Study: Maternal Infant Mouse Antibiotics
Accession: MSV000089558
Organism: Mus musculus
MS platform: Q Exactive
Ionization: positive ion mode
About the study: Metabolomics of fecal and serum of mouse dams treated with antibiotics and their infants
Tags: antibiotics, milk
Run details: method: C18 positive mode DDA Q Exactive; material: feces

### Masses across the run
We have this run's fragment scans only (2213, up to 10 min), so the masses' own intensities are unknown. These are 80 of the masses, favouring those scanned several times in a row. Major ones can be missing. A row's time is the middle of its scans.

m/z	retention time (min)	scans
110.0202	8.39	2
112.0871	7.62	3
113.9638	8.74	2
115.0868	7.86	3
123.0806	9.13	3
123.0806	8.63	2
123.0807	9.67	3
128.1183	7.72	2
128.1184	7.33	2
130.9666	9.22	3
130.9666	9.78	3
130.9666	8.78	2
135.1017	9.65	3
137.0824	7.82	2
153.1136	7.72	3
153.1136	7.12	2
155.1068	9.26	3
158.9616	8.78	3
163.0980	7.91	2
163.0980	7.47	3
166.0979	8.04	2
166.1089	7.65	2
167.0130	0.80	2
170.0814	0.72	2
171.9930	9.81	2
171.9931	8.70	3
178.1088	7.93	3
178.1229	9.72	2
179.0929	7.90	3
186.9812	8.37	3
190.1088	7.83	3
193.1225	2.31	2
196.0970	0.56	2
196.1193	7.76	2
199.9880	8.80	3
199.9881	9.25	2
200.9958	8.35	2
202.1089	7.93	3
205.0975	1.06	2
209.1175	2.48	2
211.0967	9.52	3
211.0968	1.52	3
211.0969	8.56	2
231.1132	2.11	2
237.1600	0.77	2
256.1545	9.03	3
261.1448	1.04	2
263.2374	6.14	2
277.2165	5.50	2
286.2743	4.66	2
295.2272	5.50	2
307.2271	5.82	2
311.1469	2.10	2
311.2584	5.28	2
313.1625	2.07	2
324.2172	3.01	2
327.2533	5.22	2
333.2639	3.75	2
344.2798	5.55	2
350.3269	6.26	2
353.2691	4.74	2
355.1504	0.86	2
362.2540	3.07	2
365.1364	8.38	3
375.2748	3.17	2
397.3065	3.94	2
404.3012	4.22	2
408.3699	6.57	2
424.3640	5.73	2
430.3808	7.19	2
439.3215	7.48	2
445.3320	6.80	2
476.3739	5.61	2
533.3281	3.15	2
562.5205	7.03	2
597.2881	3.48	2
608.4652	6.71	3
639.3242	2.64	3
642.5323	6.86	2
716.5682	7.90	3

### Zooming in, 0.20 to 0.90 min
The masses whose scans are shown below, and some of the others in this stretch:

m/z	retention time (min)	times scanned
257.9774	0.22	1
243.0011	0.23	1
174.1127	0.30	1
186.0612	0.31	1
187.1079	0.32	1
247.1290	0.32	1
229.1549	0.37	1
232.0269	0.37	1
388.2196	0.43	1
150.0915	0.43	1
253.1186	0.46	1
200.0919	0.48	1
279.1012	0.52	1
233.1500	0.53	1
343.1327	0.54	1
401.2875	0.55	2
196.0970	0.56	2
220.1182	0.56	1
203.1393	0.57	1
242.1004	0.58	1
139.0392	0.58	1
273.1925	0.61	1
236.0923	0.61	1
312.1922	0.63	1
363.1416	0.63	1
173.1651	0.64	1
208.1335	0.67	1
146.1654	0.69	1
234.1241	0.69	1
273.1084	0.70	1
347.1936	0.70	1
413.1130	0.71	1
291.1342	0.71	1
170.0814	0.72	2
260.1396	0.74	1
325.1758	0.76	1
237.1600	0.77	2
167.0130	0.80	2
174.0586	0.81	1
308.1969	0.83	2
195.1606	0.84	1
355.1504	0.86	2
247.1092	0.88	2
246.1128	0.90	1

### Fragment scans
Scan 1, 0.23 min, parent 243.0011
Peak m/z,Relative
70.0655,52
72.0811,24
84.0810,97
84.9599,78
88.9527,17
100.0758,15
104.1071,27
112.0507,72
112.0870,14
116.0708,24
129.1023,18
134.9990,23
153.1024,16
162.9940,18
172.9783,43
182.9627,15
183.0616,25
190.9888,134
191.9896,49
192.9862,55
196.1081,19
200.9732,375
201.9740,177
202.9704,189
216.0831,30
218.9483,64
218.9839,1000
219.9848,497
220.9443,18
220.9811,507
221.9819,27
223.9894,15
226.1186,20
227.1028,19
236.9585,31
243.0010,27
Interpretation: Likely inorganic or metal-containing ion.

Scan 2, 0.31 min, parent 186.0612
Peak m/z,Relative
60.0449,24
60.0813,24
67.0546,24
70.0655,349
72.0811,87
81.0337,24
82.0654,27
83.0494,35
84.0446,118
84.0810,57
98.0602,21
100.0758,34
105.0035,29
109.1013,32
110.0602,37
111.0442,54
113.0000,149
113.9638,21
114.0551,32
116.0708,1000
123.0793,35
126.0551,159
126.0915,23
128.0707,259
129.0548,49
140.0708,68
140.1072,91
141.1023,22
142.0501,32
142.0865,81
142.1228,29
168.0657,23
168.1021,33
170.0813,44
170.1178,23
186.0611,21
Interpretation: Low-mass fragments fit 116.0708 C5H10NO2+.

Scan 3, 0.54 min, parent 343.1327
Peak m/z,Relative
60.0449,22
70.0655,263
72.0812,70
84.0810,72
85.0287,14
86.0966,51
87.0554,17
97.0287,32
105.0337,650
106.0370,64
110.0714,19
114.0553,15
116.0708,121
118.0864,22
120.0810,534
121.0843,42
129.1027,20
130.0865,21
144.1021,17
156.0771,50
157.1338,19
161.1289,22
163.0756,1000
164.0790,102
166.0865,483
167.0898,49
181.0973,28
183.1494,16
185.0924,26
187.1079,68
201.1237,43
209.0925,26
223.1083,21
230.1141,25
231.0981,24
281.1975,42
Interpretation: Formula candidates: C15H23N2O5S+, score 0.53. If right, neutral C15H22N2O5S, [M+H]+. Under C15H23N2O5S+: peaks explained: 201.1237 C9H17N2O3+, 187.1079 C8H15N2O3+, 166.0865 C9H12NO2+, 163.0756 C10H11O2+, 120.0810 C8H10N+, 116.0708 C5H10NO2+, 105.0337 C7H5O+, 86.0966 C5H12N+, 84.0810 C5H10N+, 72.0812 C4H10N+, 70.0655 C4H8N+.

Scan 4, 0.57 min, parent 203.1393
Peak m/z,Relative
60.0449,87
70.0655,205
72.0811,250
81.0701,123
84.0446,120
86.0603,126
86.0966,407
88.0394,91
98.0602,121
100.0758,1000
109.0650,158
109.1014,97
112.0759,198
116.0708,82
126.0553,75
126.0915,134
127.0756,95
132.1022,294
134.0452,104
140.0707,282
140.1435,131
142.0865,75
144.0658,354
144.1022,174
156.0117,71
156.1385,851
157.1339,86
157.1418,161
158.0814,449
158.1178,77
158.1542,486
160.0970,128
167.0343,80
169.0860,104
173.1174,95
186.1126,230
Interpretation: Composition C9H19N2O3+; not identified further. A better scan would help confirm this.
Annotated peaks:
m/z 60.0449 C2H6NO+
m/z 70.0655 C4H8N+
m/z 72.0811 C4H10N+
m/z 81.0701 C6H9+
m/z 84.0446 C4H6NO+
m/z 86.0603 C4H8NO+
m/z 86.0966 C5H12N+
m/z 88.0394 C3H6NO2+
m/z 98.0602 C5H8NO+
m/z 100.0758 C5H10NO+
m/z 109.0650 C7H9O+
m/z 109.1014 C8H13+ loss of CH6N2O3
m/z 112.0759 C6H10NO+ loss of C3H9NO2
m/z 116.0708 C5H10NO2+ loss of C4H9NO
m/z 126.0553 C6H8NO2+
m/z 126.0915 C7H12NO+ loss of C2H7NO2
m/z 127.0756 C7H11O2+ loss of C2H8N2O
m/z 132.1022 C6H14NO2+ loss of C3H5NO
m/z 140.0707 C7H10NO2+
m/z 142.0865 C7H12NO2+ loss of C2H7NO
m/z 144.0658 C6H10NO3+ loss of C3H9N
m/z 144.1022 C7H14NO2+ loss of C2H5NO
m/z 157.1339 C8H17N2O+ loss of CH2O2
m/z 158.0814 C7H12NO3+ loss of C2H7N
m/z 158.1178 C8H16NO2+ loss of CH3NO
m/z 160.0970 C7H14NO3+ loss of C2H5N
m/z 186.1126 C9H16NO3+ loss of NH3

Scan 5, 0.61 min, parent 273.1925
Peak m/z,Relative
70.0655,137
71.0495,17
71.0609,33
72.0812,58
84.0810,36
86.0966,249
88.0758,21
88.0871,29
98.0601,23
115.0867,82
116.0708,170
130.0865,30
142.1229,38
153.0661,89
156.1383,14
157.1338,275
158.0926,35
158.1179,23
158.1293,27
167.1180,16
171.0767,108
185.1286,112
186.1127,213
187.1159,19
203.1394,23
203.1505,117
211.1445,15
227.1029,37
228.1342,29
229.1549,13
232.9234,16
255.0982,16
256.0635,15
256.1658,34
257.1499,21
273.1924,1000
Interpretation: Ion C12H25N4O3+, likely [M+H]+ of C12H24N4O3; structure open. Class: Carboxylic acids and derivatives.
Annotated peaks:
m/z 70.0655 C4H8N+
m/z 71.0495 C4H7O+
m/z 71.0609 C3H7N2+
m/z 72.0812 C4H10N+
m/z 84.0810 C5H10N+
m/z 86.0966 C5H12N+
m/z 88.0758 C4H10NO+
m/z 88.0871 C3H10N3+
m/z 98.0601 C5H8NO+
m/z 115.0867 C5H11N2O+
m/z 116.0708 C5H10NO2+
m/z 130.0865 C6H12NO2+
m/z 142.1229 C8H16NO+
m/z 156.1383 C9H18NO+
m/z 157.1338 C8H17N2O+
m/z 158.0926 C6H12N3O2+
m/z 158.1179 C8H16NO2+
m/z 158.1293 C7H16N3O+
m/z 167.1180 C9H15N2O+
m/z 171.0767 C7H11N2O3+
m/z 185.1286 C9H17N2O2+ loss of C3H8N2O
m/z 186.1127 C9H16NO3+ loss of C3H9N3
m/z 203.1394 C9H19N2O3+ loss of C3H6N2
m/z 203.1505 C8H19N4O2+ loss of C4H6O
m/z 211.1445 C11H19N2O2+ loss of CH6N2O
m/z 228.1342 C10H18N3O3+ loss of C2H7N
m/z 229.1549 C11H21N2O3+ loss of CH4N2
m/z 256.1658 C12H22N3O3+ loss of NH3
m/z 273.1924 C12H25N4O3+ precursor
Structure candidates for C12H24N4O3 [M+H]+, most likely first:
CCCC(=O)NC(CCCNC(=N)N(C)C)C(=O)O (in silico), p=6%
CCCC(=O)NC(CCCNC(=NC)NC)C(=O)O, p=5%
something else, p=89%

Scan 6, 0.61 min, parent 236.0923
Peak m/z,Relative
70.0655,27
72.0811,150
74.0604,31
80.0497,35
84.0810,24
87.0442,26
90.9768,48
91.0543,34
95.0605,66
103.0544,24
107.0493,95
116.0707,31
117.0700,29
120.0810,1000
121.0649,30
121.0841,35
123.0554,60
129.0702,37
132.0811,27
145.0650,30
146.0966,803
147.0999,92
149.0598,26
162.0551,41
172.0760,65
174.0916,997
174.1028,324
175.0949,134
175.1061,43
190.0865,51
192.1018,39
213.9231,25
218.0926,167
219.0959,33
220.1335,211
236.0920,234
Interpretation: Ion C12H14NO4+, likely [M+H]+ of C12H13NO4; structure open. Class: Carboxylic acids and derivatives.
Annotated peaks:
m/z 72.0811 C4H10N+
m/z 107.0493 C7H7O+
m/z 120.0810 C8H10N+
m/z 146.0966 C10H12N+ loss of C2H2O4
m/z 162.0551 C9H8NO2+ loss of C3H6O2
m/z 172.0760 C11H10NO+ loss of CH2O2 + H2O
m/z 174.0916 C11H12NO+ loss of CH2O3
m/z 190.0865 C11H12NO2+ loss of CH2O2
m/z 236.0920 C12H14NO4+ precursor
Structure candidates for C12H13NO4 [M+H]+, most likely first:
2-(2-oxopropanoylamino)-3-phenylpropanoic acid, CC(=O)C(=O)NC(Cc1ccccc1)C(=O)O, p=14%
2-(ethenoxycarbonylamino)-3-phenylpropanoic acid, C=COC(=O)NC(Cc1ccccc1)C(=O)O, p=5%
something else, p=81%

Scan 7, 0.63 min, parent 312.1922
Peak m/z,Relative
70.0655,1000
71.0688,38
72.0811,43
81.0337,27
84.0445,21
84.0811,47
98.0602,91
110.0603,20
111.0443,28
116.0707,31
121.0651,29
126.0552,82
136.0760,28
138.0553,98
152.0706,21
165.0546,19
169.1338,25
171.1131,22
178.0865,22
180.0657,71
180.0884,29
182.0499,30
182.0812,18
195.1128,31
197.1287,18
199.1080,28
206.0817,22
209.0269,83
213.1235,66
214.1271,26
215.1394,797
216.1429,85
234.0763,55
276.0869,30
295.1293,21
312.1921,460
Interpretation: Ion C15H26N3O4+, likely [M+H]+ of C15H25N3O4; structure open.
Annotated peaks:
m/z 70.0655 C4H8N+
m/z 72.0811 C4H10N+
m/z 84.0811 C5H10N+
m/z 98.0602 C5H8NO+
m/z 126.0552 C6H8NO2+
m/z 138.0553 C7H8NO2+
m/z 180.0657 C9H10NO3+
m/z 213.1235 C10H17N2O3+ loss of C5H9NO
m/z 215.1394 C10H19N2O3+ loss of C5H7NO
m/z 312.1921 C15H26N3O4+ precursor
Structure candidates for C15H25N3O4 [M+H]+, most likely first:
Pro-Pro-Val, CC(C)C(NC(=O)C1CCCN1C(=O)C1CCCN1)C(=O)O, p=39%
Val-pro-pro, CC(C)C(N)C(=O)N1CCCC1C(=O)N1CCCC1C(=O)O, p=11%
Pro-Val-Pro, CC(C)C(NC(=O)C1CCCN1)C(=O)N1CCCC1C(=O)O, p=7%
something else, p=43%

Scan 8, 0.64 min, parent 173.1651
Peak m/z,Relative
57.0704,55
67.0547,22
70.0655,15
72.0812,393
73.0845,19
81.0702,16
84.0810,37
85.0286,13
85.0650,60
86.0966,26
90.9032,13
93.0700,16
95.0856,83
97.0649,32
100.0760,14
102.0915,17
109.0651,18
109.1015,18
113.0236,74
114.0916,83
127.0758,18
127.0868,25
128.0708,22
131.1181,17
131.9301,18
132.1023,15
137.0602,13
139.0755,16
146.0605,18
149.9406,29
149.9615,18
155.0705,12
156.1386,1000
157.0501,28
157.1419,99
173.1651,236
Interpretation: Ion C9H21N2O+, likely [M+H]+ of C9H20N2O; structure open. Class: Carboximidic acids and derivatives.
Annotated peaks:
m/z 57.0704 C4H9+
m/z 72.0812 C4H10N+
m/z 85.0650 C5H9O+ loss of C4H12N2
m/z 95.0856 C7H11+
m/z 114.0916 C6H12NO+ loss of C3H9N
m/z 156.1386 C9H18NO+ loss of NH3
m/z 173.1651 C9H21N2O+ precursor

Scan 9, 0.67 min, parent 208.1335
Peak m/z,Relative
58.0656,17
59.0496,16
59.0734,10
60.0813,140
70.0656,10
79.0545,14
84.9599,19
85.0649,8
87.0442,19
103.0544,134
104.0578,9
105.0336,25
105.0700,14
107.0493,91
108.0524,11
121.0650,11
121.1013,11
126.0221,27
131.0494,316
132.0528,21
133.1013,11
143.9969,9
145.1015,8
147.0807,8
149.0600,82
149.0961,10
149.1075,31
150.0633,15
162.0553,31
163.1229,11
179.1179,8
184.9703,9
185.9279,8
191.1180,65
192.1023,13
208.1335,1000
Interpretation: Composition C12H18NO2+; not identified further.
Annotated peaks:
m/z 58.0656 C3H8N+
m/z 59.0496 C3H7O+
m/z 60.0813 C3H10N+
m/z 79.0545 C6H7+
m/z 87.0442 C4H7O2+
m/z 103.0544 C8H7+
m/z 105.0336 C7H5O+
m/z 105.0700 C8H9+
m/z 107.0493 C7H7O+
m/z 131.0494 C9H7O+
m/z 149.0600 C9H9O2+ loss of C3H9N
m/z 192.1023 C11H14NO2+ loss of CH4
m/z 208.1335 C12H18NO2+ precursor

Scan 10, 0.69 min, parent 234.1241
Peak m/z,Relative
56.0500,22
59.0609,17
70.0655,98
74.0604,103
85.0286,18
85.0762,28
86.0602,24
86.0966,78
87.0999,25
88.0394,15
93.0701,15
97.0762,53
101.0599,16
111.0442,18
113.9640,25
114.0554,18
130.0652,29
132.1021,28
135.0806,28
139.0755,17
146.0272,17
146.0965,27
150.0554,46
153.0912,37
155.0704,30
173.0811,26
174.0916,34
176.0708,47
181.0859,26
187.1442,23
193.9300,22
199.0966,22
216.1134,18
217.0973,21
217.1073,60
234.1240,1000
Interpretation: Ion C12H16N3O2+, likely [M+H]+ of C12H15N3O2; structure open.
Annotated peaks:
m/z 56.0500 C3H6N+
m/z 59.0609 C2H7N2+
m/z 70.0655 C4H8N+
m/z 74.0604 C3H8NO+
m/z 85.0286 C4H5O2+
m/z 85.0762 C4H9N2+
m/z 86.0602 C4H8NO+
m/z 86.0966 C5H12N+
m/z 88.0394 C3H6NO2+
m/z 93.0701 C7H9+
m/z 97.0762 C5H9N2+
m/z 101.0599 C5H9O2+
m/z 111.0442 C6H7O2+
m/z 114.0554 C5H8NO2+
m/z 130.0652 C9H8N+
m/z 135.0806 C9H11O+ loss of C3H5N3O
m/z 139.0755 C8H11O2+ loss of C4H5N3
m/z 146.0965 C10H12N+ loss of C2H4N2O2
m/z 150.0554 C8H8NO2+ loss of C4H8N2
m/z 153.0912 C9H13O2+ loss of C3H3N3
m/z 174.0916 C11H12NO+ loss of CH4N2O
m/z 176.0708 C10H10NO2+ loss of C2H6N2
m/z 216.1134 C12H14N3O+ loss of H2O
m/z 217.0973 C12H13N2O2+ loss of NH3
m/z 234.1240 C12H16N3O2+ precursor

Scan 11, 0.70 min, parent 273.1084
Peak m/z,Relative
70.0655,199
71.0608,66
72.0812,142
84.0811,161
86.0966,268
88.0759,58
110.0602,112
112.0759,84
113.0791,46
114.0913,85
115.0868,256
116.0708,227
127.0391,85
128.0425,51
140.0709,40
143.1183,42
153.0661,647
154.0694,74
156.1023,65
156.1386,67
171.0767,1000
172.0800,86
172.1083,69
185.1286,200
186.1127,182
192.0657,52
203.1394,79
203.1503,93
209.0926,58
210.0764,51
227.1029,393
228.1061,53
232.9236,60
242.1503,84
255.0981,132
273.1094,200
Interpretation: Ion C11H17N2O6+, likely [M+H]+ of C11H16N2O6; structure open.
Annotated peaks:
m/z 70.0655 C4H8N+
m/z 71.0608 C3H7N2+
m/z 72.0812 C4H10N+
m/z 84.0811 C5H10N+
m/z 86.0966 C5H12N+
m/z 88.0759 C4H10NO+
m/z 110.0602 C6H8NO+
m/z 112.0759 C6H10NO+
m/z 114.0913 C6H12NO+
m/z 115.0868 C5H11N2O+
m/z 116.0708 C5H10NO2+
m/z 127.0391 C6H7O3+
m/z 140.0709 C7H10NO2+
m/z 143.1183 C7H15N2O+
m/z 153.0661 C7H9N2O2+
m/z 156.1023 C8H14NO2+
m/z 171.0767 C7H11N2O3+
m/z 185.1286 C9H17N2O2+ loss of C2O4
m/z 186.1127 C9H16NO3+ loss of C2HNO3
m/z 192.0657 C10H10NO3+
m/z 209.0926 C10H13N2O3+ loss of CH2O2 + H2O
m/z 210.0764 C10H12NO4+ loss of CH5NO2
m/z 227.1029 C10H15N2O4+ loss of CH2O2
m/z 255.0981 C11H15N2O5+ loss of H2O
m/z 273.1094 C11H17N2O6+ precursor

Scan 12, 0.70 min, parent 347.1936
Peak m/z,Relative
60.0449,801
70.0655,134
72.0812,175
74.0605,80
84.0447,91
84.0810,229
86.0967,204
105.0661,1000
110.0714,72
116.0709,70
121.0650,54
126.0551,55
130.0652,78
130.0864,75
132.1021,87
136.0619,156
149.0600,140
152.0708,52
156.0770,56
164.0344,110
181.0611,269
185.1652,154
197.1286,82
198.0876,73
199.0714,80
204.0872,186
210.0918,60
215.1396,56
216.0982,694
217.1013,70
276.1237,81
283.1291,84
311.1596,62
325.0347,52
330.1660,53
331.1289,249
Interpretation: Ion C14H27N4O6+, likely [M+H]+ of C14H26N4O6; structure open.
Annotated peaks:
m/z 60.0449 C2H6NO+
m/z 70.0655 C4H8N+
m/z 72.0812 C4H10N+
m/z 74.0605 C3H8NO+
m/z 84.0447 C4H6NO+
m/z 84.0810 C5H10N+
m/z 86.0967 C5H12N+
m/z 105.0661 C3H9N2O2+
m/z 110.0714 C5H8N3+
m/z 116.0709 C5H10NO2+
m/z 121.0650 C8H9O+
m/z 126.0551 C6H8NO2+
m/z 130.0652 C9H8N+
m/z 130.0864 C6H12NO2+
m/z 132.1021 C6H14NO2+
m/z 149.0600 C9H9O2+
m/z 152.0708 C8H10NO2+
m/z 156.0770 C6H10N3O2+
m/z 164.0344 C8H6NO3+
m/z 181.0611 C8H9N2O3+
m/z 185.1652 C10H21N2O+
m/z 197.1286 C10H17N2O2+
m/z 198.0876 C8H12N3O3+
m/z 199.0714 C8H11N2O4+
m/z 204.0872 C8H14NO5+
m/z 215.1396 C10H19N2O3+
m/z 216.0982 C8H14N3O4+
m/z 283.1291 C13H19N2O5+
m/z 330.1660 C14H24N3O6+ loss of NH3
Structure candidates for C14H26N4O6 [M+H]+, most likely first:
Ser-Gln-Ile, CCC(C)C(NC(=O)C(CCC(N)=O)NC(=O)C(N)CO)C(=O)O, p=5%
Ser-Gln-Leu, CC(C)CC(NC(=O)C(CCC(N)=O)NC(=O)C(N)CO)C(=O)O, p=5%
something else, p=90%

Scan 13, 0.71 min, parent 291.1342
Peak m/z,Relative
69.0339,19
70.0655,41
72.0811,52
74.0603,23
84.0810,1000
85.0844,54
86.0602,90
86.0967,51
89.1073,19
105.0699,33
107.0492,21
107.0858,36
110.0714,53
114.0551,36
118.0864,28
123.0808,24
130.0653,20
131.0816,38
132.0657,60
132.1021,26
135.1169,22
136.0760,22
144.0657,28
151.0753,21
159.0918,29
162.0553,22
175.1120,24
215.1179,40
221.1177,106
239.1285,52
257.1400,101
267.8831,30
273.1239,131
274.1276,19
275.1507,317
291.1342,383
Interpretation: Composition C15H19N2O4+; not identified further.
Annotated peaks:
m/z 70.0655 C4H8N+
m/z 72.0811 C4H10N+
m/z 84.0810 C5H10N+
m/z 86.0602 C4H8NO+
m/z 86.0967 C5H12N+
m/z 132.0657 C5H10NO3+
m/z 221.1177 C13H17O3+ loss of C2H2N2O
m/z 273.1239 C15H17N2O3+ loss of H2O
m/z 291.1342 C15H19N2O4+ precursor

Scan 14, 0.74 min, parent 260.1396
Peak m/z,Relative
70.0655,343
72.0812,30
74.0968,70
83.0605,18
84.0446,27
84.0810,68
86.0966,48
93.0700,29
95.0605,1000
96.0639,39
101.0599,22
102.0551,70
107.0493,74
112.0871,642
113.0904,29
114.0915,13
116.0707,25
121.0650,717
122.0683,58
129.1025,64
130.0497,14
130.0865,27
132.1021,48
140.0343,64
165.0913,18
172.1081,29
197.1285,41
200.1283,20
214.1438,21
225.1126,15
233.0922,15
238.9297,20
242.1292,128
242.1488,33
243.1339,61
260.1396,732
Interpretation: Ion C14H18N3O2+, likely [M+H]+ of C14H17N3O2; structure open.
Annotated peaks:
m/z 70.0655 C4H8N+
m/z 74.0968 C4H12N+
m/z 84.0810 C5H10N+
m/z 86.0966 C5H12N+
m/z 95.0605 C5H7N2+
m/z 102.0551 C4H8NO2+
m/z 107.0493 C7H7O+
m/z 112.0871 C5H10N3+
m/z 121.0650 C8H9O+
m/z 129.1025 C6H13N2O+
m/z 132.1021 C6H14NO2+
m/z 242.1292 C14H16N3O+ loss of H2O
m/z 260.1396 C14H18N3O2+ precursor
Structure candidates for C14H17N3O2 [M+H]+, most likely first:
O=C(CCc1ccccc1O)NCCc1cnc[nH]1, p=19%
something else, p=81%

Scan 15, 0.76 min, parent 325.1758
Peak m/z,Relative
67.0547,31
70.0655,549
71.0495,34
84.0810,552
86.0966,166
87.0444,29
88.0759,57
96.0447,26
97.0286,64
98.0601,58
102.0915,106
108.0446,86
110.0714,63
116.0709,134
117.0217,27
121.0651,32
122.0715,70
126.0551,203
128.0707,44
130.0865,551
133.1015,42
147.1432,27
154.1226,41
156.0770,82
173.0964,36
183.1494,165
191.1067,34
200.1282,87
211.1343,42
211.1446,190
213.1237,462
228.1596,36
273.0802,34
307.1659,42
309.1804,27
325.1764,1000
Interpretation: Composition C16H25N2O5+; not identified further. Another ion of the same compound would help confirm this.
Annotated peaks:
m/z 67.0547 C5H7+
m/z 70.0655 C4H8N+
m/z 71.0495 C4H7O+
m/z 84.0810 C5H10N+
m/z 86.0966 C5H12N+
m/z 87.0444 C4H7O2+
m/z 88.0759 C4H10NO+
m/z 96.0447 C5H6NO+
m/z 97.0286 C5H5O2+
m/z 98.0601 C5H8NO+
m/z 102.0915 C5H12NO+
m/z 108.0446 C6H6NO+
m/z 116.0709 C5H10NO2+
m/z 121.0651 C8H9O+
m/z 126.0551 C6H8NO2+
m/z 128.0707 C6H10NO2+
m/z 130.0865 C6H12NO2+
m/z 133.1015 C10H13+
m/z 154.1226 C9H16NO+
m/z 173.0964 C12H13O+
m/z 183.1494 C10H19N2O+
m/z 191.1067 C12H15O2+
m/z 200.1282 C10H18NO3+
m/z 211.1446 C11H19N2O2+
m/z 213.1237 C10H17N2O3+
m/z 228.1596 C12H22NO3+ loss of C4H3NO2
m/z 307.1659 C16H23N2O4+ loss of H2O
m/z 325.1764 C16H25N2O5+ precursor

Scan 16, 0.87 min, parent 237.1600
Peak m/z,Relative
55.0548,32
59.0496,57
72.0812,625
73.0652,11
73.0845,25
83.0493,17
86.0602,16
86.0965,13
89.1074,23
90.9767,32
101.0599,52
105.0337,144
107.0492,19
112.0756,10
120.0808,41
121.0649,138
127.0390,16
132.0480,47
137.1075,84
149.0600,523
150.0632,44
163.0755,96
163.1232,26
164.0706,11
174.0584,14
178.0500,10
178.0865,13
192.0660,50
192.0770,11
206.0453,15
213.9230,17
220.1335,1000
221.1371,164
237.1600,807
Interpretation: Ion C13H21N2O2+, likely [M+H]+ of C13H20N2O2; structure open. Class: Benzene and substituted derivatives.
Annotated peaks:
m/z 59.0496 C3H7O+
m/z 72.0812 C4H10N+
m/z 101.0599 C5H9O2+
m/z 105.0337 C7H5O+
m/z 120.0808 C8H10N+
m/z 121.0649 C8H9O+
m/z 137.1075 C8H13N2+
m/z 149.0600 C9H9O2+ loss of C4H12N2
m/z 163.0755 C10H11O2+ loss of C3H10N2
m/z 220.1335 C13H18NO2+ loss of NH3
m/z 237.1600 C13H21N2O2+ precursor
Structure candidates for C13H20N2O2 [M+H]+, most likely first:
N-(4-aminobutyl)-3-(2-hydroxyphenyl)propanamide, NCCCCNC(=O)CCc1ccccc1O, p=10%
N-(4-aminobutyl)-3-(4-hydroxyphenyl)propanimidic acid, NCCCCNC(=O)CCc1ccc(O)cc1, p=8%
NCCCCNC(=O)CCc1cccc(O)c1 (in silico), p=3%
something else, p=79%

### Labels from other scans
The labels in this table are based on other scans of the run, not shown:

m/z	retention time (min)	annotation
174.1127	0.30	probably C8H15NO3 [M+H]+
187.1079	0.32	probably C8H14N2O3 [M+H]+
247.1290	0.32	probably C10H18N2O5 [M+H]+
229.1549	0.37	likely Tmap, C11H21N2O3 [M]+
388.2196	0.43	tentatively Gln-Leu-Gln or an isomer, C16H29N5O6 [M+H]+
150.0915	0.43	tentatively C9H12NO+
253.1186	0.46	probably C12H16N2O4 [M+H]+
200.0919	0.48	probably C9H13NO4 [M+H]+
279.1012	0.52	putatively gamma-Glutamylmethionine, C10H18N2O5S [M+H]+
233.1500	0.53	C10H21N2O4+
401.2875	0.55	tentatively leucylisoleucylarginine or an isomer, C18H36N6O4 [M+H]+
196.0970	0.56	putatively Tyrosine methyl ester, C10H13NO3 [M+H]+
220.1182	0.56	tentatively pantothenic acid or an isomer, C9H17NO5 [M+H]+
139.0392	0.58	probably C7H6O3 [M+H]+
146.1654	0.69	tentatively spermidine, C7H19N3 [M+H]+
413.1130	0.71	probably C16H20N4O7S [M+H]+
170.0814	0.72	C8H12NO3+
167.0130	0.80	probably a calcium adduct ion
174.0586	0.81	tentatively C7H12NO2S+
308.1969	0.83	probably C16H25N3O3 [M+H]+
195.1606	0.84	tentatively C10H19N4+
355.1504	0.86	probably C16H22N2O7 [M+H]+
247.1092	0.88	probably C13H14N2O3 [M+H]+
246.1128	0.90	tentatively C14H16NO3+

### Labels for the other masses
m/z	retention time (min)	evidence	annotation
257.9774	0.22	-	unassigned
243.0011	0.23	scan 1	probably an inorganic or metal-containing ion
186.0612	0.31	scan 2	unassigned
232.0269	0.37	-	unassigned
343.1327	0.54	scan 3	unassigned
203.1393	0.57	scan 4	probably C9H19N2O3+
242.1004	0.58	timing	probably [M+Na]+ of the molecule that gives 220.1182 (tentatively pantothenic acid or an isomer)
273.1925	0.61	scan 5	probably C12H24N4O3 [M+H]+
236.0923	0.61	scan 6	probably C12H13NO4 [M+H]+
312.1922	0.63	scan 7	probably C15H25N3O4 [M+H]+
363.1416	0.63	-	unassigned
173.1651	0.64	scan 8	probably C9H20N2O [M+H]+
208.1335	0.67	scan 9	C12H18NO2+
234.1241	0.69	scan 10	probably C12H15N3O2 [M+H]+
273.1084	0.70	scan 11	probably C11H16N2O6 [M+H]+
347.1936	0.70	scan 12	probably C14H26N4O6 [M+H]+
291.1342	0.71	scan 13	C15H19N2O4+
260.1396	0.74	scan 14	probably C14H17N3O2 [M+H]+
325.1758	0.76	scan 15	probably C16H25N2O5+
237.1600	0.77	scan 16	probably C13H20N2O2 [M+H]+

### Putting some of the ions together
- At 0.56 min, 2 masses probably come from one molecule, tentatively pantothenic acid or an isomer (C9H17NO5): 220.1182 [M+H]+ and 242.1004 [M+Na]+.